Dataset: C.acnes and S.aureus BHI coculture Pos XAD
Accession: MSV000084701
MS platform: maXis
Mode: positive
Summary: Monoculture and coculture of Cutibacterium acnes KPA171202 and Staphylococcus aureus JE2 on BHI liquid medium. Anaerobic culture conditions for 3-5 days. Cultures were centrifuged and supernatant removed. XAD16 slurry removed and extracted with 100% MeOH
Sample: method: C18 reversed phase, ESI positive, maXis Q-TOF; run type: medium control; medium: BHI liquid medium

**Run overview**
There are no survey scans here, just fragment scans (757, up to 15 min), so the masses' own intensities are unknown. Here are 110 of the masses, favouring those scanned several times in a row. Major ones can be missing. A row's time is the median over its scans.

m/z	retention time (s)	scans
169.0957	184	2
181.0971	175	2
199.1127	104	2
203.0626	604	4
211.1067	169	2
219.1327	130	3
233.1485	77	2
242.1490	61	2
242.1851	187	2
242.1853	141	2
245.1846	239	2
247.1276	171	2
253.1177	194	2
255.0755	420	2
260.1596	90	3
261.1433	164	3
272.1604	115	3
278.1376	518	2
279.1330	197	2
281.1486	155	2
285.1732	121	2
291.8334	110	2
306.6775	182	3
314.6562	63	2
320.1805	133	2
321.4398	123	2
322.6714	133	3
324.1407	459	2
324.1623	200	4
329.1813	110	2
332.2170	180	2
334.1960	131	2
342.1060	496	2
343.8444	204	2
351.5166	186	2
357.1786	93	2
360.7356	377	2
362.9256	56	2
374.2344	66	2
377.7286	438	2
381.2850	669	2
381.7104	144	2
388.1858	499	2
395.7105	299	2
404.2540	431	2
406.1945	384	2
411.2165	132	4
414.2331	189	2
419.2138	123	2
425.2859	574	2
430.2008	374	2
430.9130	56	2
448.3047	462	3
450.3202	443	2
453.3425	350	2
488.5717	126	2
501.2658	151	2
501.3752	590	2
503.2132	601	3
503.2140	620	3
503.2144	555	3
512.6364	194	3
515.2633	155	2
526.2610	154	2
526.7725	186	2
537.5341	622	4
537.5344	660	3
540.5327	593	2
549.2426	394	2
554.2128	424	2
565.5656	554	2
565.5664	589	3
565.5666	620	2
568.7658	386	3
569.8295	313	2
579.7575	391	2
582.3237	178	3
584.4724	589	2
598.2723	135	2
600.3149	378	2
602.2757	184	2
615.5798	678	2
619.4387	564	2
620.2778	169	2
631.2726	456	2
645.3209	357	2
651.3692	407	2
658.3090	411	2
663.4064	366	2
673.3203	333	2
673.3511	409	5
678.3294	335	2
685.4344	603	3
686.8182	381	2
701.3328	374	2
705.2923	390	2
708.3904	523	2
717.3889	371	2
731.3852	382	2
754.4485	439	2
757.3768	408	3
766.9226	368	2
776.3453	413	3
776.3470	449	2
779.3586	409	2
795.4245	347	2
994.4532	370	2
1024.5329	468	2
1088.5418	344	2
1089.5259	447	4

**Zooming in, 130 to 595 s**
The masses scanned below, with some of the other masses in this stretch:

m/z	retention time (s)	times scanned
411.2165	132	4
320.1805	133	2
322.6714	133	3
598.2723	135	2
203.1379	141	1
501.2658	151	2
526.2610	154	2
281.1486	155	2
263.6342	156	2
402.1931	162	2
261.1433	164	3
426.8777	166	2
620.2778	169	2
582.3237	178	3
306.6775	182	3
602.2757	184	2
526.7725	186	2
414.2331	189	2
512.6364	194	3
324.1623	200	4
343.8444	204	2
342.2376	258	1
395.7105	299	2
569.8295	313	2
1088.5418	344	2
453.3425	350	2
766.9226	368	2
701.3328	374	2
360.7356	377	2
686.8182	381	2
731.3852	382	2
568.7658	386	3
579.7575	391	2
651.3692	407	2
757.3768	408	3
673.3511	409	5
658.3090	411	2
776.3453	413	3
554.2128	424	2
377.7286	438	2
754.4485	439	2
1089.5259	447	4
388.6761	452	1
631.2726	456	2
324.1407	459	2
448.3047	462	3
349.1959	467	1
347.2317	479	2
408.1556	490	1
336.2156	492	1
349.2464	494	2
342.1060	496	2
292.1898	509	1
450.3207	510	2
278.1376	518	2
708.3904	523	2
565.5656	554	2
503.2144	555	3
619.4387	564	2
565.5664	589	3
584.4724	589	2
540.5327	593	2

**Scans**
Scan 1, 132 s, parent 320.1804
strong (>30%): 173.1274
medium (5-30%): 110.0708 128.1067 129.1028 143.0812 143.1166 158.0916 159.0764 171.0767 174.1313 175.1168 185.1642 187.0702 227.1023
Ion C13H26N3O6+, likely [M+H]+ of C13H25N3O6; structure open. Confidence 0.92.
Peaks:
  110.0708 C5H8N3+
  128.1067 C7H14NO+
  129.1028 C6H13N2O+
  143.0812 C6H11N2O2+
  143.1166 C7H15N2O+
  158.0916 C6H12N3O2+
  159.0764 C6H11N2O3+
  171.0767 C7H11N2O3+
  173.1274 C8H17N2O2+
  185.1642 C10H21N2O+
  187.0702 C7H11N2O4+
  227.1023 C10H15N2O4+

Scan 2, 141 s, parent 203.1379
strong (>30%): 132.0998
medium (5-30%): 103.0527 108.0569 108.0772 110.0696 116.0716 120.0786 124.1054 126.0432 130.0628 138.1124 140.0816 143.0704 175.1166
Small ions: 143.0704 C7H11O3+. No formula scored well. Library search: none.

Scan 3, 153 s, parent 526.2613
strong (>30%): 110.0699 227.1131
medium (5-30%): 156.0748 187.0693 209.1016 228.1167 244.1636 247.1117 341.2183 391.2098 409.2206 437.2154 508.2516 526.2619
Tentatively CC(C)CC(NC(=O)CNC(=O)C(N)CCC(=O)O)C(=O)NC(Cc1cnc[nH]1)C(=O)NC(C)C(=O)O or a related isomer (C22H35N7O8, [M+H]+). Confidence 0.52. Likely class: Polypeptides.
Ranked candidates for C22H35N7O8 [M+H]+:
  CC(C)CC(NC(=O)CNC(=O)C(N)CCC(=O)O)C(=O)NC(Cc1cnc[nH]1)C(=O)NC(C)C(=O)O: 0.24
  CCC(C)C(NC(=O)CNC(=O)C(N)CCC(=O)O)C(=O)NC(Cc1cnc[nH]1)C(=O)NC(C)C(=O)O (in silico): 0.03
  not listed: 0.73
Peaks:
  110.0699 C5H8N3+
  341.2183 C16H29N4O4+
  508.2516 C22H34N7O7+
  526.2619 C22H36N7O8+ precursor

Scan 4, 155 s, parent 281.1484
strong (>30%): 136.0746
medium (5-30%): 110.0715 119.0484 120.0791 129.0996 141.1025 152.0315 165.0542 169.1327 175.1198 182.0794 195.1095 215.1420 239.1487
Ion C14H21N2O4+, likely [M+H]+ of C14H20N2O4; structure open. Confidence 0.92. Likely class: Carboxylic acids and derivatives.
Ranked candidates for C14H20N2O4 [M+H]+:
  2-(5-aminopentanoylamino)-3-(4-hydroxyphenyl)propanoic acid, NCCCCC(=O)NC(Cc1ccc(O)cc1)C(=O)O: 0.19
  Val-Tyr, CC(C)C(N)C(=O)NC(Cc1ccc(O)cc1)C(=O)O: 0.09
  CCCNCC(=O)NC(Cc1ccc(O)cc1)C(=O)O: 0.03
  not listed: 0.69
Peaks:
  119.0484 C8H7O+
  136.0746 C8H10NO+
  141.1025 C7H13N2O+
  165.0542 C9H9O3+
  169.1327 C9H17N2O+

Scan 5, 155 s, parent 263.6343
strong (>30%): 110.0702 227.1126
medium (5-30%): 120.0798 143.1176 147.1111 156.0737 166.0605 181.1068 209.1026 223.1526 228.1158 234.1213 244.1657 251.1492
No formula scored well. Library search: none.

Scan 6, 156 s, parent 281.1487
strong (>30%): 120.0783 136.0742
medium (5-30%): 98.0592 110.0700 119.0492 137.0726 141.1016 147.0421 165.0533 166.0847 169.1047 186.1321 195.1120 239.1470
Ion C14H21N2O4+, likely [M+H]+ of C14H20N2O4; structure open.

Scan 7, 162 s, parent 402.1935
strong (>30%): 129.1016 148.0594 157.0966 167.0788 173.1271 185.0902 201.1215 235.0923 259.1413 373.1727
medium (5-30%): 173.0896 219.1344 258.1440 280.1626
No formula scored well. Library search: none.

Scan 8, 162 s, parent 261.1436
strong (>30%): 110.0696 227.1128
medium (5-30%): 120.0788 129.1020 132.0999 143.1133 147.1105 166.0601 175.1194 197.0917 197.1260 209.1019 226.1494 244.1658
Best ion formula, uncertain: C11H21N2O5+. This scan alone may not settle the call.

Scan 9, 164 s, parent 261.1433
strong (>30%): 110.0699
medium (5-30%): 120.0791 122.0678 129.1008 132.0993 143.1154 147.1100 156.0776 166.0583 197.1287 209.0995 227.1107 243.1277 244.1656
Best ion formula, uncertain: C11H21N2O5+. This scan alone may not settle the call.

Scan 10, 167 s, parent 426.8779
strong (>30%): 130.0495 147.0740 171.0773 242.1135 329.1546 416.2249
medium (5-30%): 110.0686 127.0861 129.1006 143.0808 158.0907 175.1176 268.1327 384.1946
Small ions: 143.0808 C6H11N2O2+, 130.0495 C5H8NO3+. No formula scored well. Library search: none.

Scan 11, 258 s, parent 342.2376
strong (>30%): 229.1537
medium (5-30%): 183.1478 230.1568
diprotin A, CCC(C)C(N)C(=O)N1CCCC1C(=O)NC(C(=O)O)C(C)CC or a close isomer (C17H31N3O4, [M+H]+). Confidence 0.95.
Ranked candidates for C17H31N3O4 [M+H]+:
  diprotin A, CCC(C)C(N)C(=O)N1CCCC1C(=O)NC(C(=O)O)C(C)CC: 0.40
  Ile-Pro-Leu, CCC(C)C(N)C(=O)N1CCCC1C(=O)NC(CC(C)C)C(=O)O: 0.06
  Leu-Pro-Ile, CCC(C)C(NC(=O)C1CCCN1C(=O)C(N)CC(C)C)C(=O)O: 0.05
  not listed: 0.49
Peaks:
  183.1478 C10H19N2O+
  229.1537 C11H21N2O3+

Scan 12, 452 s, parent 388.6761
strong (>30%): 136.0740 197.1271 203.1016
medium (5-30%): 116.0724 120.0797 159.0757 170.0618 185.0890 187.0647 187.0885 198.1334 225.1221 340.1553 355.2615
Small ions: 159.0757 C6H11N2O3+, 120.0797 C8H10N+. No formula scored well. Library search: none.

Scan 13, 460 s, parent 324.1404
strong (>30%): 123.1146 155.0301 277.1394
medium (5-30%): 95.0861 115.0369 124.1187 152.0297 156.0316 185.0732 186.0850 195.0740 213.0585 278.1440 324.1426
Ion C14H23NNaO6+, likely [M+Na]+ of C14H23NO6; structure open. Confidence 0.81.
Peaks:
  95.0861 C7H11+
  115.0369 C3H8NaO3+
  155.0301 C5H8NaO4+
  324.1426 C14H23NNaO6+ precursor

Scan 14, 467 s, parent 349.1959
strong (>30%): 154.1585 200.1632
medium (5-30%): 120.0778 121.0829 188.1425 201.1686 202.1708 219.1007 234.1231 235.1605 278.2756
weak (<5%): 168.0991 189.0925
Small ions: 154.1585 C10H20N+. Candidate ion formulas, none certain: C15H29N2O7+ 0.23. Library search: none.

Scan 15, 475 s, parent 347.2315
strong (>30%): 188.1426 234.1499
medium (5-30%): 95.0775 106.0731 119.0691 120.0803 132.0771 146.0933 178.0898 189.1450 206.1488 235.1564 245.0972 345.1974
Best ion formula, uncertain: C20H31N2O3+. This scan alone may not settle the call.

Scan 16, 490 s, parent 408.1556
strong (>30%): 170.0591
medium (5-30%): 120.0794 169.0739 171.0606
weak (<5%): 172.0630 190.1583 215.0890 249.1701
Ion C22H22N3O5+, likely [M+H]+ of C22H21N3O5; structure open. Confidence 0.77.
Peaks:
  120.0794 C8H10N+
  170.0591 C11H8NO+

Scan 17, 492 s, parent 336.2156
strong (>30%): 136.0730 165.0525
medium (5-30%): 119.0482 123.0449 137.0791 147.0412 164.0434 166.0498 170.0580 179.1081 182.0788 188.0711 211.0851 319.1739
The ion is C19H30NO4+. This scan alone may not settle the call. Confidence 0.98.
Peaks:
  119.0482 C8H7O+
  166.0498 C8H8NO3+

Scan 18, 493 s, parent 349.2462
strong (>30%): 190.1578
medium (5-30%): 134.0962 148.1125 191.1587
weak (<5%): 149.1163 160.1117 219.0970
Ion C20H33N2O3+, likely [M+H]+ of C20H32N2O3; structure open. Confidence 0.95. Likely class: Carboxylic acids and derivatives.
Peaks:
  134.0962 C9H12N+
  148.1125 C10H14N+
  160.1117 C11H14N+
  190.1578 C13H20N+

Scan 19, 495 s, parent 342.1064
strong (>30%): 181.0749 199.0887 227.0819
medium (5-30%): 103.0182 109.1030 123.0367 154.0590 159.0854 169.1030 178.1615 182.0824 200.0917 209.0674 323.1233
The ion is C17H16N3O5+. This scan alone may not settle the call.

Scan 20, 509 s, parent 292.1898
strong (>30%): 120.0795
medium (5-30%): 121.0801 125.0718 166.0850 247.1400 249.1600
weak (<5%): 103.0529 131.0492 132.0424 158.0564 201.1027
Ion C17H26NO3+, likely [M+H]+ of C17H25NO3; structure open. Confidence 0.95.
Ranked candidates for C17H25NO3 [M+H]+:
  Phe-C8:0, CCCCCCCC(=O)NC(Cc1ccccc1)C(=O)O: 0.10
  not listed: 0.90
Peaks:
  103.0529 C8H7+
  120.0795 C8H10N+
  131.0492 C9H7O+
  166.0850 C9H12NO2+

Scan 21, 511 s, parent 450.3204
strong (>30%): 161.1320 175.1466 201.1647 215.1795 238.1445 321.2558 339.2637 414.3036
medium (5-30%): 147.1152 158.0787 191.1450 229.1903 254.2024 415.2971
The ion is C26H44NO5+. This scan alone may not settle the call.

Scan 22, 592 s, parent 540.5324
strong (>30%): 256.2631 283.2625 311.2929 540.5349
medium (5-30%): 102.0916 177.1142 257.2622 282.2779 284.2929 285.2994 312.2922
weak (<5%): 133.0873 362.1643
The ion is C34H70NO3+. Confidence 0.99.
Peaks:
  102.0916 C5H12NO+
  256.2631 C16H34NO+
  282.2779 C18H36NO+
  283.2625 C18H35O2+
  284.2929 C18H38NO+
  311.2929 C20H39O2+
  540.5349 C34H70NO3+ precursor

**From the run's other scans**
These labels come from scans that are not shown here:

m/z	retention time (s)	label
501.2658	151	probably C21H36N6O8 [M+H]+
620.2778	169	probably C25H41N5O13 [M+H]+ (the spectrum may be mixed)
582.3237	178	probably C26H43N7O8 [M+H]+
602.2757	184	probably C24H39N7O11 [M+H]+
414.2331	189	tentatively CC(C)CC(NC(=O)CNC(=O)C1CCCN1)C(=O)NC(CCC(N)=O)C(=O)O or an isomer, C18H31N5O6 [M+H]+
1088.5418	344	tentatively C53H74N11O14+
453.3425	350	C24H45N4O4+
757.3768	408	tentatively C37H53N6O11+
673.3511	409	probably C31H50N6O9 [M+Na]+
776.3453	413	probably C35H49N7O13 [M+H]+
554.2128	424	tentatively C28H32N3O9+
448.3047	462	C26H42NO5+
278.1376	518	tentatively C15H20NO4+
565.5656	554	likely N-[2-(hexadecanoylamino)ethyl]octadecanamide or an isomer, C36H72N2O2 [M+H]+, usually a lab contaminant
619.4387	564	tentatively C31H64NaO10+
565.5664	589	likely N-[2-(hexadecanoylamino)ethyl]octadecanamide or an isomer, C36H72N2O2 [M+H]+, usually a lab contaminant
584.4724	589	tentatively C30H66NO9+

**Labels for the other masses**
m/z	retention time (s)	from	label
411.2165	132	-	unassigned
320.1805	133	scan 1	probably C13H25N3O6 [M+H]+
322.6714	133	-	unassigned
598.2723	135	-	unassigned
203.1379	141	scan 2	unassigned
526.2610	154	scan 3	tentatively CC(C)CC(NC(=O)CNC(=O)C(N)CCC(=O)O)C(=O)NC(Cc1cnc[nH]1)C(=O)NC(C)C(=O)O or an isomer, C22H35N7O8 [M+H]+
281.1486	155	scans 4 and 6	probably C14H20N2O4 [M+H]+
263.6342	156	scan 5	unassigned
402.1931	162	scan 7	unassigned
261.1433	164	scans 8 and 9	tentatively C11H21N2O5+
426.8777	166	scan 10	unassigned
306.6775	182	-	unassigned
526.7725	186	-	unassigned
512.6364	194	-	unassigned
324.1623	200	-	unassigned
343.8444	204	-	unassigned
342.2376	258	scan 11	diprotin A or an isomer, C17H31N3O4 [M+H]+
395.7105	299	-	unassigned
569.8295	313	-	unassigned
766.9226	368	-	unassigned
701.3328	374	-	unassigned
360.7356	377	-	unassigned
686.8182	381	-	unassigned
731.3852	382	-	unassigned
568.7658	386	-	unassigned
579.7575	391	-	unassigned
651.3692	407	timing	probably [M+H]+ of the molecule that gives 673.3511 (C31H50N6O9)
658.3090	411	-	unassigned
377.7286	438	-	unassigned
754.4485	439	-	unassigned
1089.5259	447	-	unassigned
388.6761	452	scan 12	unassigned
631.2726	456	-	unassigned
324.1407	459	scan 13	probably C14H23NO6 [M+Na]+
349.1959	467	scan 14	unassigned
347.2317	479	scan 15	tentatively C20H31N2O3+
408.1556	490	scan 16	probably C22H21N3O5 [M+H]+
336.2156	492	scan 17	probably C19H30NO4+
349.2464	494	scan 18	probably C20H32N2O3 [M+H]+
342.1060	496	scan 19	probably C17H16N3O5+
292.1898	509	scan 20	probably C17H25NO3 [M+H]+
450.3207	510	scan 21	probably C26H44NO5+
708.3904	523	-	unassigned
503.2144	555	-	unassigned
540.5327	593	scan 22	C34H70NO3+

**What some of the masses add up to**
- At 409 s, 2 masses probably come from one molecule, C31H50N6O9: 673.3511 [M+Na]+ and 651.3692 [M+H]+.